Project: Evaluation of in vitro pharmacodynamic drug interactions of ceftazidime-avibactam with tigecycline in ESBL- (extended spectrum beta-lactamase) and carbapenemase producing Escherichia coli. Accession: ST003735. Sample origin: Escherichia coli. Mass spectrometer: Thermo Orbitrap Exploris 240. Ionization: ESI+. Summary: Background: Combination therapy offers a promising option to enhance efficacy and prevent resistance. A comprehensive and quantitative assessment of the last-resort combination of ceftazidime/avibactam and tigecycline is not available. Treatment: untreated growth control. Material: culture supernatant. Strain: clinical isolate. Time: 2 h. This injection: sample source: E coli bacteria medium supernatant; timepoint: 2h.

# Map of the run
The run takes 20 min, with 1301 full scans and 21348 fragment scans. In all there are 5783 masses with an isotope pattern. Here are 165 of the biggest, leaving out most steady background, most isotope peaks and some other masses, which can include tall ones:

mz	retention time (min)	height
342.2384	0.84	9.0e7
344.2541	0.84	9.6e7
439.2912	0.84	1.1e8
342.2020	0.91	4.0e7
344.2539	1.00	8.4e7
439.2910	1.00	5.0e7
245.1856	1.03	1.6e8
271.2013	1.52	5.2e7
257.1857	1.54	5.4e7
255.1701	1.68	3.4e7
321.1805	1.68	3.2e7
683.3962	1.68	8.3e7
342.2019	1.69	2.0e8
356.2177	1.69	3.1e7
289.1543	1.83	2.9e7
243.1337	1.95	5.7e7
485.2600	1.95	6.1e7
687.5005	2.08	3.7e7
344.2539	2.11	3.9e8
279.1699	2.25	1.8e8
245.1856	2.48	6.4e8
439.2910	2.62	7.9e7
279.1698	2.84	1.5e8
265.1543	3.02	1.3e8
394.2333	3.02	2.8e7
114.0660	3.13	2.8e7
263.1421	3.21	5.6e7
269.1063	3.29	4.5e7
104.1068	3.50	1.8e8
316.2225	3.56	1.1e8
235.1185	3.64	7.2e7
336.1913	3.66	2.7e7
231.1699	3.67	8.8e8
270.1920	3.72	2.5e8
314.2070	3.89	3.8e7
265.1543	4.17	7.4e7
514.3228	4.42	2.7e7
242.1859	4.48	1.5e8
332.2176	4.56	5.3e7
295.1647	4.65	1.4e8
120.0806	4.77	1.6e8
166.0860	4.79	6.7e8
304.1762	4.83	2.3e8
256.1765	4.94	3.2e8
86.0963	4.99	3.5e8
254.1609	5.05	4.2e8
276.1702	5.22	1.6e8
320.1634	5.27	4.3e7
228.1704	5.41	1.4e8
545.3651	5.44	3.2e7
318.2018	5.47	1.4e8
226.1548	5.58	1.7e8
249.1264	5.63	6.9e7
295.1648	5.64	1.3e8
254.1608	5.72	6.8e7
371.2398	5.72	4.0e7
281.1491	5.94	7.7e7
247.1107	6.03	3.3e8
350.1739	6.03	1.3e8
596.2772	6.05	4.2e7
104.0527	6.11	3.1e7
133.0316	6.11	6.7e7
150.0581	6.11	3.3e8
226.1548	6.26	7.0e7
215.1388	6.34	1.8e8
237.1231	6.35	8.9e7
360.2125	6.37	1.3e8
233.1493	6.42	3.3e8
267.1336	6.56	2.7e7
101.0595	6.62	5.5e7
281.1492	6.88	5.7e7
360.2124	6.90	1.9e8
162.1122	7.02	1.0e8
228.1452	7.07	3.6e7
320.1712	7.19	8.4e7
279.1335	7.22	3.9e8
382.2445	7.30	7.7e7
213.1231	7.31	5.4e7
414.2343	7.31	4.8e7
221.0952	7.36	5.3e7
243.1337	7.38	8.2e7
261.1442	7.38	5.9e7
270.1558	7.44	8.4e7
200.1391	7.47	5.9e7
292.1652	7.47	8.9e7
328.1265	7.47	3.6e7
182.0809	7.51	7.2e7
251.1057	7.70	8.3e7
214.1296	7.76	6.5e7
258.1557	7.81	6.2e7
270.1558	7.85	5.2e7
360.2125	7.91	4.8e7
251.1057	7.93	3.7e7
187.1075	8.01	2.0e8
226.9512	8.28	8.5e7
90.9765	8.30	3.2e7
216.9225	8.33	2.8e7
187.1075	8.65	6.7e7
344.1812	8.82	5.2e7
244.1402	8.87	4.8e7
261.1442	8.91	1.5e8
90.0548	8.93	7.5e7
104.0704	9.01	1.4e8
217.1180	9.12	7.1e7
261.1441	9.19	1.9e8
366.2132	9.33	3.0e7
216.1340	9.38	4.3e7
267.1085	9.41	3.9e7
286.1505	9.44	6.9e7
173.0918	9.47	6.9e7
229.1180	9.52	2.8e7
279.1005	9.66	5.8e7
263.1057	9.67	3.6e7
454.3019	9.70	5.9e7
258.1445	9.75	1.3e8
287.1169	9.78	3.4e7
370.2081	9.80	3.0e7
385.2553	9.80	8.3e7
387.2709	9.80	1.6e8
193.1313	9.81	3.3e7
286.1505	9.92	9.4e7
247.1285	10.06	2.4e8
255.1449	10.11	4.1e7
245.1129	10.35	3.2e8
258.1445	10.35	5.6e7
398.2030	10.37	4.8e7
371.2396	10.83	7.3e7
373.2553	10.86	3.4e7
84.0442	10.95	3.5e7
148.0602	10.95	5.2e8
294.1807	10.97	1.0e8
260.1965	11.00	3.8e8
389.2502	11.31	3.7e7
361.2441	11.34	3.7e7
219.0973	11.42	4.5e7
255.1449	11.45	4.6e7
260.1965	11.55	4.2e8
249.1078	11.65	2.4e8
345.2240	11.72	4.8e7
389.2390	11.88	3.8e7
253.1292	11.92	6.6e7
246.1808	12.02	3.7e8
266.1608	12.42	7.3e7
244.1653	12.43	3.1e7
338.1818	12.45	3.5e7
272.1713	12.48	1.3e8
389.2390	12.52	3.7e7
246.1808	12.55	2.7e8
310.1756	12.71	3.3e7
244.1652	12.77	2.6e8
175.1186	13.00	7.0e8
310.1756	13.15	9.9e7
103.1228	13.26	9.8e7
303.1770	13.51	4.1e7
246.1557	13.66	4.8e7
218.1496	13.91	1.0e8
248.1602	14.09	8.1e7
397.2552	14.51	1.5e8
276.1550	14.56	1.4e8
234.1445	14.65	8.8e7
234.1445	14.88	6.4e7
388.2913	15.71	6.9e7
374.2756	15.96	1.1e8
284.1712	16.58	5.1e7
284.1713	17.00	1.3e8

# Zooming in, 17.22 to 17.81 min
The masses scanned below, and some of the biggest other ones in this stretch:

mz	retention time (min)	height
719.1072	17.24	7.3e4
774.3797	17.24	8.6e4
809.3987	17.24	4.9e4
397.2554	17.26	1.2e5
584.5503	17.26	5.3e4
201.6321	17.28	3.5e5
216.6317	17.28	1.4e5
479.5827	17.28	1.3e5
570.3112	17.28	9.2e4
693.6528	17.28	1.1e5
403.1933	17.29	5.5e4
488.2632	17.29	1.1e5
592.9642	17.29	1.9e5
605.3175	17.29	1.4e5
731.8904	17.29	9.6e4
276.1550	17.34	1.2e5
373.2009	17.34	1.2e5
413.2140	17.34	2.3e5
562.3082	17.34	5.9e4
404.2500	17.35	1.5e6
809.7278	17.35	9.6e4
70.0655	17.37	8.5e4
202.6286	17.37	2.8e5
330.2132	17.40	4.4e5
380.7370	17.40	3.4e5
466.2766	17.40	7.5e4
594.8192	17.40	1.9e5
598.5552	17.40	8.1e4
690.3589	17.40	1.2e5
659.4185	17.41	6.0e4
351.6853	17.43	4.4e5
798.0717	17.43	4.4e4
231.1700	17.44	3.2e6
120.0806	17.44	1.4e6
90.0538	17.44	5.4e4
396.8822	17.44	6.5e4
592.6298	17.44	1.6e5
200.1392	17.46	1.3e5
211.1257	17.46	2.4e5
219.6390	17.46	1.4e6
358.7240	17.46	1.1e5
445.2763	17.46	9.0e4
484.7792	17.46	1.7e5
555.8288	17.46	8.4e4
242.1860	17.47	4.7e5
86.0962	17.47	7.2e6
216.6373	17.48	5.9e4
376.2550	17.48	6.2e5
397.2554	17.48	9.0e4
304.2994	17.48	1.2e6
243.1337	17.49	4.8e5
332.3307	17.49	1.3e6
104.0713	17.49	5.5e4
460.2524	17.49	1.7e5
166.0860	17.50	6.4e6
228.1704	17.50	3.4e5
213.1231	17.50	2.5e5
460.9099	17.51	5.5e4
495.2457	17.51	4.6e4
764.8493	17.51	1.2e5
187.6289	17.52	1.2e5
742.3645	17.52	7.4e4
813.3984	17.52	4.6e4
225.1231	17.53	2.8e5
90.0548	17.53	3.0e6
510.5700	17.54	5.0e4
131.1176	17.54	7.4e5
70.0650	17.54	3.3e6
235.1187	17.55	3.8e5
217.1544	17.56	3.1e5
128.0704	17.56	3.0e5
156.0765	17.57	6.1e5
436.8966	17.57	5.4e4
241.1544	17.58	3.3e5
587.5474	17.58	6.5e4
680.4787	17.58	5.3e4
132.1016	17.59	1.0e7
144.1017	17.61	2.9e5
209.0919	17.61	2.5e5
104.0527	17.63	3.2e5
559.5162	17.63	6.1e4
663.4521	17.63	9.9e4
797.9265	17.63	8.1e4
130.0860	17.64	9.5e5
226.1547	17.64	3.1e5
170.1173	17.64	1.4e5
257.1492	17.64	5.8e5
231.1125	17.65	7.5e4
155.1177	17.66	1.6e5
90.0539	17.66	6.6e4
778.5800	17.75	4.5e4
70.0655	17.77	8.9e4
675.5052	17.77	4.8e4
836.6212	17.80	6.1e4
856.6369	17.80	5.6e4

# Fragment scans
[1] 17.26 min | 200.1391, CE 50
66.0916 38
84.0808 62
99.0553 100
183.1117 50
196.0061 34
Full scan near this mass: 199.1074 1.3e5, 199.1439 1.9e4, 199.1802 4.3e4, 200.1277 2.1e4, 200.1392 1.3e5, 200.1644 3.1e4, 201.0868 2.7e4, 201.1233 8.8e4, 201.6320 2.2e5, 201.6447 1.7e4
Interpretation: Ion C9H18N3O2+, likely [M+H]+ of C9H17N3O2; structure open.
Chance of each structure for C9H17N3O2 [M+H]+:
- 3-(4-aminobutyl)-6-methylpiperazine-2,5-dione, CC1NC(=O)C(CCCCN)NC1=O 0.10
- none of these 0.90
Annotated peaks:
- 84.0808: C5H10N+
- 99.0553: C4H7N2O+
- 183.1117: C9H15N2O2+

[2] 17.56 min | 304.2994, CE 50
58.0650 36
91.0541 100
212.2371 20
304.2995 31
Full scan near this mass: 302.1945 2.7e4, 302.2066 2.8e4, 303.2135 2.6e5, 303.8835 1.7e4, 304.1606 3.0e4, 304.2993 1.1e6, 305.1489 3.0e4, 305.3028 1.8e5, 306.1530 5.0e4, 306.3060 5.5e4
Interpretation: Ion formula C21H38N+; adduct and structure open. Likely class: Benzene and substituted derivatives.
Annotated peaks:
- 58.0650: C3H8N+
- 91.0541: C7H7+
- 212.2371: C14H30N+
- 304.2995: C21H38N+ (precursor)

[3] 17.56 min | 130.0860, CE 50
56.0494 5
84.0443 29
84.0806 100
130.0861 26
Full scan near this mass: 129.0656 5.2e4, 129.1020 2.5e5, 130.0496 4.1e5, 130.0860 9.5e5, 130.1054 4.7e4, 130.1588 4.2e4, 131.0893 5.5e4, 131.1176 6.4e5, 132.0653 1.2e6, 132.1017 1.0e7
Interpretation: Ion formula C6H12NO2+; adduct and structure open. Likely class: Carboxylic acids and derivatives.
Annotated peaks:
- 56.0494: C3H6N+
- 84.0443: C4H6NO+
- 84.0806: C5H10N+
- 130.0861: C6H12NO2+ (precursor)

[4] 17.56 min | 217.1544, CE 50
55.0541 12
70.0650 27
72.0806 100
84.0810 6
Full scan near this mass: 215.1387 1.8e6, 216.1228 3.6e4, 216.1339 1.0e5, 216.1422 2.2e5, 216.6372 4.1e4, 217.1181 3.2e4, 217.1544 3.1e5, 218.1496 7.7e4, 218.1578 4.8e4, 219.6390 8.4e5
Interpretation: Ion C10H21N2O3+, likely [M+H]+ of C10H20N2O3; structure open. Likely class: Carboxylic acids and derivatives.
Chance of each structure for C10H20N2O3 [M+H]+:
- Valylvaline, CC(C)C(N)C(=O)NC(C(=O)O)C(C)C 0.15
- none of these 0.85
Annotated peaks:
- 55.0541: C4H7+
- 70.0650: C4H8N+
- 72.0806: C4H10N+
- 84.0810: C5H10N+

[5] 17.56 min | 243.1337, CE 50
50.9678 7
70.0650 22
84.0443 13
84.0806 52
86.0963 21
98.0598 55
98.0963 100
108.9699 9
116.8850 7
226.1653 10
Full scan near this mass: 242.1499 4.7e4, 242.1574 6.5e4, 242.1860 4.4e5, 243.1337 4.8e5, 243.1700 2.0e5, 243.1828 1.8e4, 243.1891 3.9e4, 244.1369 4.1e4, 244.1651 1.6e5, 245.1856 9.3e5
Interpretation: Ion formula C11H19N2O4+; adduct and structure open.
Annotated peaks:
- 70.0650: C4H8N+
- 84.0443: C4H6NO+
- 84.0806: C5H10N+
- 86.0963: C5H12N+
- 98.0598: C5H8NO+
- 98.0963: C6H12N+

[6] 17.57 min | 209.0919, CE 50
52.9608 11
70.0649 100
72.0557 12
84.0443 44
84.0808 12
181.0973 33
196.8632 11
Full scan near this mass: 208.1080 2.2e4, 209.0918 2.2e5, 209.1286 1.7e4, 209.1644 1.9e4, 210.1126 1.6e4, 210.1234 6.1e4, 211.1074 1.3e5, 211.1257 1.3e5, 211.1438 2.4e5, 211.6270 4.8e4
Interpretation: Ion formula C10H13N2O3+; adduct and structure open.
Chance of each structure:
- 1,7-diazatricyclo[7.3.0.03,7]dodecane-2,6,8-trione, O=C1C2CCC(=O)N2C(=O)C2CCCN12 as [M+H]+ 0.21
- Cyclo(Pro-Glu), O=C(O)CCC1NC(=O)C2CCCN2C1=O as [M+H-H2O]+ 0.10
- PyroGlu-Pro, O=C1CCC(C(=O)N2CCCC2C(=O)O)N1 as [M+H-H2O]+ 0.06
- none of these 0.63
Annotated peaks:
- 70.0649: C4H8N+
- 84.0443: C4H6NO+
- 84.0808: C5H10N+
- 181.0973: C9H13N2O2+

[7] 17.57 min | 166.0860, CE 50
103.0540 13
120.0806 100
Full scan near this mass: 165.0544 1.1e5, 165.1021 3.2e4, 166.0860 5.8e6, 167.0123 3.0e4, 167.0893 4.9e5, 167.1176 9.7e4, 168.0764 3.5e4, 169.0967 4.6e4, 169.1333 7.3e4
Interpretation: [M+H]+, C9H11NO2, NC(Cc1ccccc1)C(=O)O, Phenylalanine [level 2]. Class: Organic acids and derivatives / Carboxylic acids and derivatives.
Annotated peaks:
- 103.0540: C8H7+
- 120.0806: C8H10N+

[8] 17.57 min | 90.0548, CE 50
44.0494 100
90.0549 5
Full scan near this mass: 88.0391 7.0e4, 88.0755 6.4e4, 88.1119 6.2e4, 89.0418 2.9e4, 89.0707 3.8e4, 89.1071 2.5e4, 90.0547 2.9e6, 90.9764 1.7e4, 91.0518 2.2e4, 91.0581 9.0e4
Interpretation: Ion formula C3H8NO2+; adduct and structure open.
Chance of each structure for C3H7NO2 [M+H]+:
- Alanine, CC(N)C(=O)O 0.05
- beta-Alanine, NCCC(=O)O 0.04
- Sarcosine, CNCC(=O)O 0.03
- none of these 0.88
Annotated peaks:
- 44.0494: C2H6N+
- 90.0549: C3H8NO2+ (precursor)

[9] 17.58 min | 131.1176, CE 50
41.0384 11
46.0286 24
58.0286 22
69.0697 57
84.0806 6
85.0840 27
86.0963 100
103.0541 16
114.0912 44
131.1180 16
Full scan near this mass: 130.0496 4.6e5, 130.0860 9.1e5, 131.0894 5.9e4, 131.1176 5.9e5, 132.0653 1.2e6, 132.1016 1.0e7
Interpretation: Ion C6H15N2O+, likely [M+H]+ of C6H14N2O; structure open. Likely class: Carboxylic acids and derivatives.
Chance of each structure for C6H14N2O [M+H]+:
- N-(5-aminopentyl)formamide, NCCCCCNC=O 0.45
- none of these 0.55
Annotated peaks:
- 41.0384: C3H5+
- 46.0286: CH4NO+
- 58.0286: C2H4NO+
- 69.0697: C5H9+
- 84.0806: C5H10N+
- 86.0963: C5H12N+
- 114.0912: C6H12NO+
- 131.1180: C6H15N2O+ (precursor)

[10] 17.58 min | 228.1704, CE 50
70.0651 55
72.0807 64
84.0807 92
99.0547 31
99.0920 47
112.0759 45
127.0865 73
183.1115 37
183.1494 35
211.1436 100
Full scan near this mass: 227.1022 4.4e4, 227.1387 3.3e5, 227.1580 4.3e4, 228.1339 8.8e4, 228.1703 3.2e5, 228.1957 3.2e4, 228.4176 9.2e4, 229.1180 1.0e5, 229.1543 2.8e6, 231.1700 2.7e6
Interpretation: Ion formula C11H22N3O2+; adduct and structure open.
Annotated peaks:
- 70.0651: C4H8N+
- 72.0807: C4H10N+
- 84.0807: C5H10N+
- 99.0547: C4H7N2O+
- 99.0920: C5H11N2+
- 112.0759: C6H10NO+
- 127.0865: C6H11N2O+
- 183.1494: C10H19N2O+
- 211.1436: C11H19N2O2+

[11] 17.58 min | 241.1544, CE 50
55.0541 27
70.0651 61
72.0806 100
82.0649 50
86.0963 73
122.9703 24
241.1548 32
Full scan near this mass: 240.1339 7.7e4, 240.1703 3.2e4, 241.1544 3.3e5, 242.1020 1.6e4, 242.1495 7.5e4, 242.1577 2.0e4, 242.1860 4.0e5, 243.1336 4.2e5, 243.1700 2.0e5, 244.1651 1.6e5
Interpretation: Ion formula C12H21N2O3+; adduct and structure open. Likely class: Carboxylic acids and derivatives.
Annotated peaks:
- 55.0541: C4H7+
- 70.0651: C4H8N+
- 72.0806: C4H10N+
- 82.0649: C5H8N+
- 86.0963: C5H12N+
- 241.1548: C12H21N2O3+ (precursor)

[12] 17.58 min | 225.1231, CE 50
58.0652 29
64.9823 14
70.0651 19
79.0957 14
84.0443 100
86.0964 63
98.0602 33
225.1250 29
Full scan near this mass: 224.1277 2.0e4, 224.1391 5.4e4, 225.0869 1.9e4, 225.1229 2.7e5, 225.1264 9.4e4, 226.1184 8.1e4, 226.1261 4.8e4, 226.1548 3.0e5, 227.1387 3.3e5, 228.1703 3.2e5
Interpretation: Ion formula C11H17N2O3+; adduct and structure open.
Annotated peaks:
- 58.0652: C3H8N+
- 70.0651: C4H8N+
- 84.0443: C4H6NO+
- 86.0964: C5H12N+
- 98.0602: C5H8NO+
- 225.1250: C11H17N2O3+ (precursor)

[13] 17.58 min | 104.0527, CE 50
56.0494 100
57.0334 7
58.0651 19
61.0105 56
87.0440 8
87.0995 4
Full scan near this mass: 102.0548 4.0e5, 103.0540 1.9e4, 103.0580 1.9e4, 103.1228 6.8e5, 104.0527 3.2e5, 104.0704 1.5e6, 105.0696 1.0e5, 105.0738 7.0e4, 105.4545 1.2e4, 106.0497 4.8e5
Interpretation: Ion formula C4H10NS+; adduct and structure open. Possibly formed in the source.
Annotated peaks:
- 56.0494: C3H6N+
- 58.0651: C3H8N+
- 61.0105: C2H5S+

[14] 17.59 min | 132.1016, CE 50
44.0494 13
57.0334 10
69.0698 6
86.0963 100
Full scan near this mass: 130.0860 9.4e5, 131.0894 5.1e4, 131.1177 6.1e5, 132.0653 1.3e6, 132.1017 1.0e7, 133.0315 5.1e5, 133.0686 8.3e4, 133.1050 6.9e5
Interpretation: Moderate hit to Leucine, CC(C)CC(N)C(=O)O; C6H13NO2 as [M+H]+. The formula is firmer than the structure. Could also be Norleucine (CCCCC(N)C(=O)O). (Organic acids and derivatives / Carboxylic acids and derivatives).
Annotated peaks:
- 44.0494: C2H6N+
- 69.0698: C5H9+
- 86.0963: C5H12N+

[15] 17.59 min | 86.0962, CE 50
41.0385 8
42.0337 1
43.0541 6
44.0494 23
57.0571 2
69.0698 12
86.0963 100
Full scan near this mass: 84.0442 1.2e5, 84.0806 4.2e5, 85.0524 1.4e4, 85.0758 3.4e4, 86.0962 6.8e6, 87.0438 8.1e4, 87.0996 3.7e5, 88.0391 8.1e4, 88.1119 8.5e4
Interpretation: Ion formula C5H12N+; adduct and structure open. Possibly formed in the source.
Annotated peaks:
- 41.0385: C3H5+
- 42.0337: C2H4N+
- 43.0541: C3H7+
- 44.0494: C2H6N+
- 69.0698: C5H9+
- 86.0963: C5H12N+ (precursor)

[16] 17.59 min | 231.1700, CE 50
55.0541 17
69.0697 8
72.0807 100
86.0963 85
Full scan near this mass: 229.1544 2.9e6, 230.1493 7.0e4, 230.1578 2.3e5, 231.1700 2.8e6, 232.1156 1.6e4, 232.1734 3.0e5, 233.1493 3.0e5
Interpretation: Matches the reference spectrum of ValylIsoleucine. Formula C11H22N2O3, ion [M+H]+, structure C(C)(CC)C(NC(=O)C(N)C(C)C)C(=O)O. Regioisomers cannot be ruled out by MS2.
Annotated peaks:
- 55.0541: C4H7+
- 72.0807: C4H10N+
- 86.0963: C5H12N+

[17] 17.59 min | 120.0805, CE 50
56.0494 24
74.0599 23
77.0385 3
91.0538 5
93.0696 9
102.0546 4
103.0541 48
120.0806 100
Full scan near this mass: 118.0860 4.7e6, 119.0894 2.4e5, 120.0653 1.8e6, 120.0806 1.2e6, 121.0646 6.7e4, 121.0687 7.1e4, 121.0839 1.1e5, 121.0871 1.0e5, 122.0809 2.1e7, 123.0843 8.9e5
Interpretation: Ion formula C8H10N+; adduct and structure open. Possibly formed in the source.
Annotated peaks:
- 56.0494: C3H6N+
- 77.0385: C6H5+
- 91.0538: C7H7+
- 93.0696: C7H9+
- 103.0541: C8H7+
- 120.0806: C8H10N+ (precursor)

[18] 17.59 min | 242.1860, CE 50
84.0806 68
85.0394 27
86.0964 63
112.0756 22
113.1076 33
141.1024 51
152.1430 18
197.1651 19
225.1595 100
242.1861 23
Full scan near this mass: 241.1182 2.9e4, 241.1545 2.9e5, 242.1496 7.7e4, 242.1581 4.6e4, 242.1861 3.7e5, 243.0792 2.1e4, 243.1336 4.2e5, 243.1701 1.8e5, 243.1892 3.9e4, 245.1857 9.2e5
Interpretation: Ion C12H24N3O2+, likely [M+H]+ of C12H23N3O2; structure open.
Chance of each structure for C12H23N3O2 [M+H]+:
- 3-(4-aminobutyl)-6-(2-methylpropyl)piperazine-2,5-dione, CC(C)CC1NC(=O)C(CCCCN)NC1=O 0.34
- 3-(4-aminobutyl)-6-[(2S)-butan-2-yl]piperazine-2,5-dione, CCC(C)C1NC(=O)C(CCCCN)NC1=O (in silico) 0.12
- none of these 0.54
Annotated peaks:
- 84.0806: C5H10N+
- 85.0394: C3H5N2O+
- 86.0964: C5H12N+
- 112.0756: C6H10NO+
- 113.1076: C6H13N2+
- 141.1024: C7H13N2O+
- 152.1430: C10H18N+
- 197.1651: C11H21N2O+
- 225.1595: C12H21N2O2+
- 242.1861: C12H24N3O2+ (precursor)

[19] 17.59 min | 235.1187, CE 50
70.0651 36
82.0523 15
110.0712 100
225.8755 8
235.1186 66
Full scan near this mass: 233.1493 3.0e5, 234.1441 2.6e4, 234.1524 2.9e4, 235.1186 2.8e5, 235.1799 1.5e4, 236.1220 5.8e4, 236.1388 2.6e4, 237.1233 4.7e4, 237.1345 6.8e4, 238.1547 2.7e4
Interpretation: [M+H]+ of C11H14N4O2: Cyclo(his-pro), O=C1C(Cc2cnc[nH]2)N=C(O)C2CCCN12, or an isomer much like it. Likely class: Carboxylic acids and derivatives.
Chance of each structure for C11H14N4O2 [M+H]+:
- Cyclo(his-pro), O=C1C(Cc2cnc[nH]2)N=C(O)C2CCCN12 0.46
- none of these 0.54
Annotated peaks:
- 70.0651: C4H8N+
- 110.0712: C5H8N3+
- 235.1186: C11H15N4O2+ (precursor)

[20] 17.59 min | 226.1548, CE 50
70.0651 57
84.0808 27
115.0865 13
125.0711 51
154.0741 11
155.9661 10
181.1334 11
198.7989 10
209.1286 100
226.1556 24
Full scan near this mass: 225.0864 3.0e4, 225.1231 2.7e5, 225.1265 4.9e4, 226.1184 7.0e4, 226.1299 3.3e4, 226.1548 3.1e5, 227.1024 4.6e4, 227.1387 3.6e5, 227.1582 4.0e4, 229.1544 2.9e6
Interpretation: Ion C11H20N3O2+, likely [M+H]+ of C11H19N3O2; structure open. Likely class: Carboxylic acids and derivatives.
Annotated peaks:
- 70.0651: C4H8N+
- 84.0808: C5H10N+
- 115.0865: C5H11N2O+
- 125.0711: C6H9N2O+
- 154.0741: C7H10N2O2+•
- 181.1334: C10H17N2O+
- 209.1286: C11H17N2O2+
- 226.1556: C11H20N3O2+ (precursor)

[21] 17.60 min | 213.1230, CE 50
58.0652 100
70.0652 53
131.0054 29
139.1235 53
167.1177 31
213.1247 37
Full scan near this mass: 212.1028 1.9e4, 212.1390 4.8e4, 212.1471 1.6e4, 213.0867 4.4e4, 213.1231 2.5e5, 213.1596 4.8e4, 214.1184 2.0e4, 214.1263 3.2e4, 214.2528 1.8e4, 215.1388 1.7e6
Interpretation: Ion C10H17N2O3+, likely [M+H]+ of C10H16N2O3; structure open. Likely class: Carboxylic acids and derivatives.
Chance of each structure for C10H16N2O3 [M+H]+:
- Pro-Pro, O=C(O)C1CCCN1C(=O)C1CCCN1 0.13
- none of these 0.87
Annotated peaks:
- 58.0652: C3H8N+
- 70.0652: C4H8N+
- 139.1235: C8H15N2+
- 167.1177: C9H15N2O+
- 213.1247: C10H17N2O3+ (precursor)

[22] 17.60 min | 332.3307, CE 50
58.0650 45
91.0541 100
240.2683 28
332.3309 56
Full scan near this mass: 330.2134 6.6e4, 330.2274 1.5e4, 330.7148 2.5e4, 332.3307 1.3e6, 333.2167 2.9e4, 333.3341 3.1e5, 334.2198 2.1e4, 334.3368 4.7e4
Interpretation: [M]+ of C23H42N: Benzyl-dimethyl-tetradecylammonium, CCCCCCCCCCCCCC[N+](C)(C)Cc1ccccc1, or an isomer much like it.
Annotated peaks:
- 58.0650: C3H8N+
- 91.0541: C7H7+
- 240.2683: C16H34N+
- 332.3309: C23H42N+ (precursor)

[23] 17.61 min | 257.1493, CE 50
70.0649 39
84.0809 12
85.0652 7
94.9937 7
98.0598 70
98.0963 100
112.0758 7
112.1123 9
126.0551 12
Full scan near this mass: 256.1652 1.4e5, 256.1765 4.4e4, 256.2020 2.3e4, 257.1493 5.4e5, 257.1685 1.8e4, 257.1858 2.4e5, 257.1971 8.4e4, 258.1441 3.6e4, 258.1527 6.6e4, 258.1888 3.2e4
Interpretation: Ion C12H21N2O4+, likely [M+H]+ of C12H20N2O4; structure open. Likely class: Carboxylic acids and derivatives.
Chance of each structure for C12H20N2O4 [M+H]+:
- CCC(C)C(NC(=O)CN1CCCC1=O)C(=O)O 0.10
- CC(C)CC(NC(=O)C1CCCN1C=O)C(=O)O (in silico) 0.06
- CCC(C)C(NC(=O)C1CCCN1C=O)C(=O)O (in silico) 0.05
- CC(C)CC(NC(=O)CN1CCCC1=O)C(=O)O 0.03
- none of these 0.76
Annotated peaks:
- 70.0649: C4H8N+
- 84.0809: C5H10N+
- 85.0652: C5H9O+
- 98.0598: C5H8NO+
- 98.0963: C6H12N+
- 112.0758: C6H10NO+
- 112.1123: C7H14N+
- 126.0551: C6H8NO2+

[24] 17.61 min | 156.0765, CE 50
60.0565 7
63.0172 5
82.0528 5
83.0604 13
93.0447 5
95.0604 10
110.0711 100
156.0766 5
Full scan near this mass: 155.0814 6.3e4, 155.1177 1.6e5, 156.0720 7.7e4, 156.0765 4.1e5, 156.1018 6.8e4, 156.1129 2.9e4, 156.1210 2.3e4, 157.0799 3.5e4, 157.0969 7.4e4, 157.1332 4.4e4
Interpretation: [M+H]+ of histidine (C6H9N3O2); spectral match. c1ncc(CC(N)C(=O)O)[nH]1 No standard was run, so an isomer is possible.
Annotated peaks:
- 83.0604: C4H7N2+
- 93.0447: C5H5N2+
- 95.0604: C5H7N2+
- 110.0711: C5H8N3+ histidine immonium
- 156.0766: C6H10N3O2+ (precursor)

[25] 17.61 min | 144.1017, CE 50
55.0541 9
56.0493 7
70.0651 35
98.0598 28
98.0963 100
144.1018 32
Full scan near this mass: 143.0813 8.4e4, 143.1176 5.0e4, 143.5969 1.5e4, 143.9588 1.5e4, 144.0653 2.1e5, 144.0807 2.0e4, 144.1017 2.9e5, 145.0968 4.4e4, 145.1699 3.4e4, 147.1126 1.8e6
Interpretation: Ion formula C7H14NO2+; adduct and structure open. Likely class: Carboxylic acids and derivatives.
Annotated peaks:
- 55.0541: C4H7+
- 56.0493: C3H6N+
- 70.0651: C4H8N+
- 98.0598: C5H8NO+
- 98.0963: C6H12N+
- 144.1018: C7H14NO2+ (precursor)

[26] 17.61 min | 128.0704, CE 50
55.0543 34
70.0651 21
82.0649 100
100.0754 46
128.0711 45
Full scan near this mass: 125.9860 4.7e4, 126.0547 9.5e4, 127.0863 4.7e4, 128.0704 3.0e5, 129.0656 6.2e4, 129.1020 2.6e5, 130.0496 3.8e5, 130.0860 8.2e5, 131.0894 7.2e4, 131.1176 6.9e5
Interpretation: Ion formula C6H10NO2+; adduct and structure open.
Chance of each structure:
- O=C(O)C1=NCCCC1 as [M+H]+ 0.31
- Isoguvacine, O=C(O)C1=CCNCC1 as [M+H]+ 0.07
- O=C(O)C1CCC(O)CN1 as [M+H-H2O]+ 0.04
- 4-Methylene-proline, C=C1CNC(C(=O)O)C1 as [M+H]+ 0.04
- none of these 0.54
Annotated peaks:
- 55.0543: C4H7+
- 70.0651: C4H8N+
- 82.0649: C5H8N+
- 100.0754: C5H10NO+
- 128.0711: C6H10NO2+ (precursor)

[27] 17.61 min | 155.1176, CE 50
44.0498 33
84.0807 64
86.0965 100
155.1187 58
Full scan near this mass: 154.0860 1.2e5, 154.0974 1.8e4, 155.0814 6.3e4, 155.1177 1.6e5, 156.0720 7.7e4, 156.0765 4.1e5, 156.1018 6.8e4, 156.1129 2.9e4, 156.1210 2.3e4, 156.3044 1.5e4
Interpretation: Ion formula C8H15N2O+; adduct and structure open.
Annotated peaks:
- 44.0498: C2H6N+
- 84.0807: C5H10N+
- 86.0965: C5H12N+
- 155.1187: C8H15N2O+ (precursor)

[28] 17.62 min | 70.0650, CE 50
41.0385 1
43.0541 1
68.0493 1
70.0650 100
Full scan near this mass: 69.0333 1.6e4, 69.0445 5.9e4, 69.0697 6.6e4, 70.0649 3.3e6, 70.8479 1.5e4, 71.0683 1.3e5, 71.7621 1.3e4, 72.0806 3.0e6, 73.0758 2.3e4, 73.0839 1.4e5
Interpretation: Ion formula C4H8N+; adduct and structure open.
Annotated peaks:
- 41.0385: C3H5+
- 43.0541: C3H7+
- 70.0650: C4H8N+ (precursor)

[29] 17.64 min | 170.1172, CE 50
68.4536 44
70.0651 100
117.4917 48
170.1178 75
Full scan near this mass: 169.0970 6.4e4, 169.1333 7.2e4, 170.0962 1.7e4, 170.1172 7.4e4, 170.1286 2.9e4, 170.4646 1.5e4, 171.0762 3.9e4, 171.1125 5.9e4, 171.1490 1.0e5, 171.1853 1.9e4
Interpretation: Ion C9H16NO2+, likely [M+H]+ of C9H15NO2; structure open. A better scan would help confirm this. The spectrum may be mixed.
Annotated peaks:
- 70.0651: C4H8N+
- 170.1178: C9H16NO2+ (precursor)

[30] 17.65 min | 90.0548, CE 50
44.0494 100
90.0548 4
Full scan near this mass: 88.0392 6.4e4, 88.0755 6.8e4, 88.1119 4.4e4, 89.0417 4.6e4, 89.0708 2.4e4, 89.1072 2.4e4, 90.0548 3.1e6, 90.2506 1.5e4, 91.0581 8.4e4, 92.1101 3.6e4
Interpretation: [M+H]+ of C3H7NO2; best candidate, uncertain: Alanine, CC(N)C(=O)O. Likely class: Carboxylic acids and derivatives.
Chance of each structure for C3H7NO2 [M+H]+:
- Alanine, CC(N)C(=O)O 0.51
- Sarcosine, CNCC(=O)O 0.13
- none of these 0.36
Annotated peaks:
- 44.0494: C2H6N+
- 90.0548: C3H8NO2+ (precursor)

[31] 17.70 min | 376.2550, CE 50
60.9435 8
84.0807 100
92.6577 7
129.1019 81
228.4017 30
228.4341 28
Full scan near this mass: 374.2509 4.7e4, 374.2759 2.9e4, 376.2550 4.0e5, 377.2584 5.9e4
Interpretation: Ion C16H34N5O5+, likely [M+H]+ of C16H33N5O5; structure open.
Annotated peaks:
- 84.0807: C5H10N+
- 129.1019: C6H13N2O+

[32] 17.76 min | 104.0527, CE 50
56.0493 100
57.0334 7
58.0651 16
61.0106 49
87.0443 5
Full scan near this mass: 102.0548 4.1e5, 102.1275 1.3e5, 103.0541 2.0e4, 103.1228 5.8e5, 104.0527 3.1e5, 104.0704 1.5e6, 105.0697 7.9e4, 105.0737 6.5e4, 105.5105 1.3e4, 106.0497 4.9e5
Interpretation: Ion formula C4H10NS+; adduct and structure open. Possibly formed in the source.
Annotated peaks:
- 56.0493: C3H6N+
- 58.0651: C3H8N+
- 61.0106: C2H5S+

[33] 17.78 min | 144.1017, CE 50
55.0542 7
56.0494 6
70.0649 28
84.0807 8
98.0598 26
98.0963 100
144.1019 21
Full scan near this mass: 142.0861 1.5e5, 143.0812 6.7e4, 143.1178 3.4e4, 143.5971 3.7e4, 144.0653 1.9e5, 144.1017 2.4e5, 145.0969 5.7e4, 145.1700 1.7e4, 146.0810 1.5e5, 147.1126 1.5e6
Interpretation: Ion formula C7H14NO2+; adduct and structure open.
Annotated peaks:
- 55.0542: C4H7+
- 56.0494: C3H6N+
- 70.0649: C4H8N+
- 84.0807: C5H10N+
- 98.0598: C5H8NO+
- 98.0963: C6H12N+
- 144.1019: C7H14NO2+ (precursor)

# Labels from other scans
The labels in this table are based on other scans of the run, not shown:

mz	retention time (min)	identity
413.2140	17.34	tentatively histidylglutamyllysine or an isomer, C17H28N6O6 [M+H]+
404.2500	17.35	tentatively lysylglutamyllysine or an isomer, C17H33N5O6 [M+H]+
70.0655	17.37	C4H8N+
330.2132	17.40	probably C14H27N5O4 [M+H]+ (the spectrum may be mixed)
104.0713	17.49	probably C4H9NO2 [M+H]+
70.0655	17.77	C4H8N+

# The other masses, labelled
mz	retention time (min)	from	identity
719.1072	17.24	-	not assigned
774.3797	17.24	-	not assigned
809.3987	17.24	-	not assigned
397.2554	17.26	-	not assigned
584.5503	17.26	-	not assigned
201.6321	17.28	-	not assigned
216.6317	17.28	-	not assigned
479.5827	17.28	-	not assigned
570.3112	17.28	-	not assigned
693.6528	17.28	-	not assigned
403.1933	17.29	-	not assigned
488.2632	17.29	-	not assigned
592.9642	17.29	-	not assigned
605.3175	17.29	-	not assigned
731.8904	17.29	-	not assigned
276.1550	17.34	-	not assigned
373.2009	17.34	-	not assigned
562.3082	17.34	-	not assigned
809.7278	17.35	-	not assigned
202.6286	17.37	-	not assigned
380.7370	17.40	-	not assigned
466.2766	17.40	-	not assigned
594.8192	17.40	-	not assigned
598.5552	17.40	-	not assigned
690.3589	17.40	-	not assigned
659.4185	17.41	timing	probably [2M+H]+ of the molecule that gives 330.2132 (C14H27N5O4)
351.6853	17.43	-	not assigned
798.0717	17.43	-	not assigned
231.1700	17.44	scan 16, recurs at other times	putatively ValylIsoleucine or an isomer, C11H22N2O3 [M+H]+ (perhaps background, or a peak's tail)
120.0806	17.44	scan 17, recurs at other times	C8H10N+ (perhaps background, or a peak's tail)
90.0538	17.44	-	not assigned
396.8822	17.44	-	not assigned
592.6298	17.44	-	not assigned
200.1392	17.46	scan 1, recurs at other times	probably C9H17N3O2 [M+H]+ (perhaps background, or a peak's tail)
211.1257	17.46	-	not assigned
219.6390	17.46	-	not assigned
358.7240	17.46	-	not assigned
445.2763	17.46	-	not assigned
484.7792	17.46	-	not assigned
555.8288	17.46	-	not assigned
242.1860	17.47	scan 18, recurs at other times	probably C12H23N3O2 [M+H]+ (perhaps background, or a peak's tail)
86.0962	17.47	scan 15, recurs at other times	C5H12N+ (perhaps background, or a peak's tail)
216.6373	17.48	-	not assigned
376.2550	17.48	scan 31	probably C16H33N5O5 [M+H]+
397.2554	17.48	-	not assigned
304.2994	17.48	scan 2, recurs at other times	C21H38N+ (perhaps background, or a peak's tail)
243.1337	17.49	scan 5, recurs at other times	C11H19N2O4+ (perhaps background, or a peak's tail)
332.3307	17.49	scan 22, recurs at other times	Benzyl-dimethyl-tetradecylammonium or an isomer, C23H42N [M]+, usually a lab contaminant (perhaps background, or a peak's tail)
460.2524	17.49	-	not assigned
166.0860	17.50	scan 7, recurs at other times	putatively Phenylalanine, C9H11NO2 [M+H]+ (perhaps background, or a peak's tail)
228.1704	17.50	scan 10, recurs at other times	C11H22N3O2+ (perhaps background, or a peak's tail)
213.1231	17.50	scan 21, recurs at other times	probably C10H16N2O3 [M+H]+ (perhaps background, or a peak's tail)
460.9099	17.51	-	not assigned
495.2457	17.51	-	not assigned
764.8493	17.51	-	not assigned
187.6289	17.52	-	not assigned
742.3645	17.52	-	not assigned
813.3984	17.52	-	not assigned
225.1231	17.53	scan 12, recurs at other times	C11H17N2O3+ (perhaps background, or a peak's tail)
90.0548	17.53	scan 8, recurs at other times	C3H8NO2+ (perhaps background, or a peak's tail)
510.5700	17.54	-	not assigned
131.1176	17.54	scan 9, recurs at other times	probably C6H14N2O [M+H]+ (perhaps background, or a peak's tail)
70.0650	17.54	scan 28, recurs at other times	C4H8N+ (perhaps background, or a peak's tail)
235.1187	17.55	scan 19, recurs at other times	Cyclo(his-pro) or an isomer, C11H14N4O2 [M+H]+ (perhaps background, or a peak's tail)
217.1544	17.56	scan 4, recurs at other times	probably C10H20N2O3 [M+H]+ (perhaps background, or a peak's tail)
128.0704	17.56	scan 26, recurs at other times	C6H10NO2+ (perhaps background, or a peak's tail)
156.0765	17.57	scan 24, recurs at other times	putatively histidine, C6H9N3O2 [M+H]+ (perhaps background, or a peak's tail)
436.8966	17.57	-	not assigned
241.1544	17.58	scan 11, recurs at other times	C12H21N2O3+ (perhaps background, or a peak's tail)
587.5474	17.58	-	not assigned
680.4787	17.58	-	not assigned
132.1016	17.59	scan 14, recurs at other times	tentatively Leucine or an isomer, C6H13NO2 [M+H]+ (perhaps background, or a peak's tail)
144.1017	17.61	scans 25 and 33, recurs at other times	C7H14NO2+ (perhaps background, or a peak's tail)
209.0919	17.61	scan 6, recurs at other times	C10H13N2O3+ (perhaps background, or a peak's tail)
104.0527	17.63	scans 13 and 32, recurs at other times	C4H10NS+ (perhaps background, or a peak's tail)
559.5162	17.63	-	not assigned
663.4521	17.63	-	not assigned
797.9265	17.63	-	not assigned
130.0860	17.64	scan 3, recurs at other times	C6H12NO2+ (perhaps background, or a peak's tail)
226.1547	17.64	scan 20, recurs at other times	probably C11H19N3O2 [M+H]+ (perhaps background, or a peak's tail)
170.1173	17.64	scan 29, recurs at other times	probably C9H15NO2 [M+H]+ (the spectrum may be mixed) (perhaps background, or a peak's tail)
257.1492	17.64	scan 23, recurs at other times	probably C12H20N2O4 [M+H]+ (perhaps background, or a peak's tail)
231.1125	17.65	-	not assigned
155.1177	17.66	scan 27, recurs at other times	C8H15N2O+ (perhaps background, or a peak's tail)
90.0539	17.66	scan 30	tentatively Alanine, C3H7NO2 [M+H]+
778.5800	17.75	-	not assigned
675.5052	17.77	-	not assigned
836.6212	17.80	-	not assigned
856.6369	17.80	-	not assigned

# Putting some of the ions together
- At 17.40 min, 2 masses probably come from one molecule, C14H27N5O4: 330.2132 [M+H]+ and 659.4185 [2M+H]+.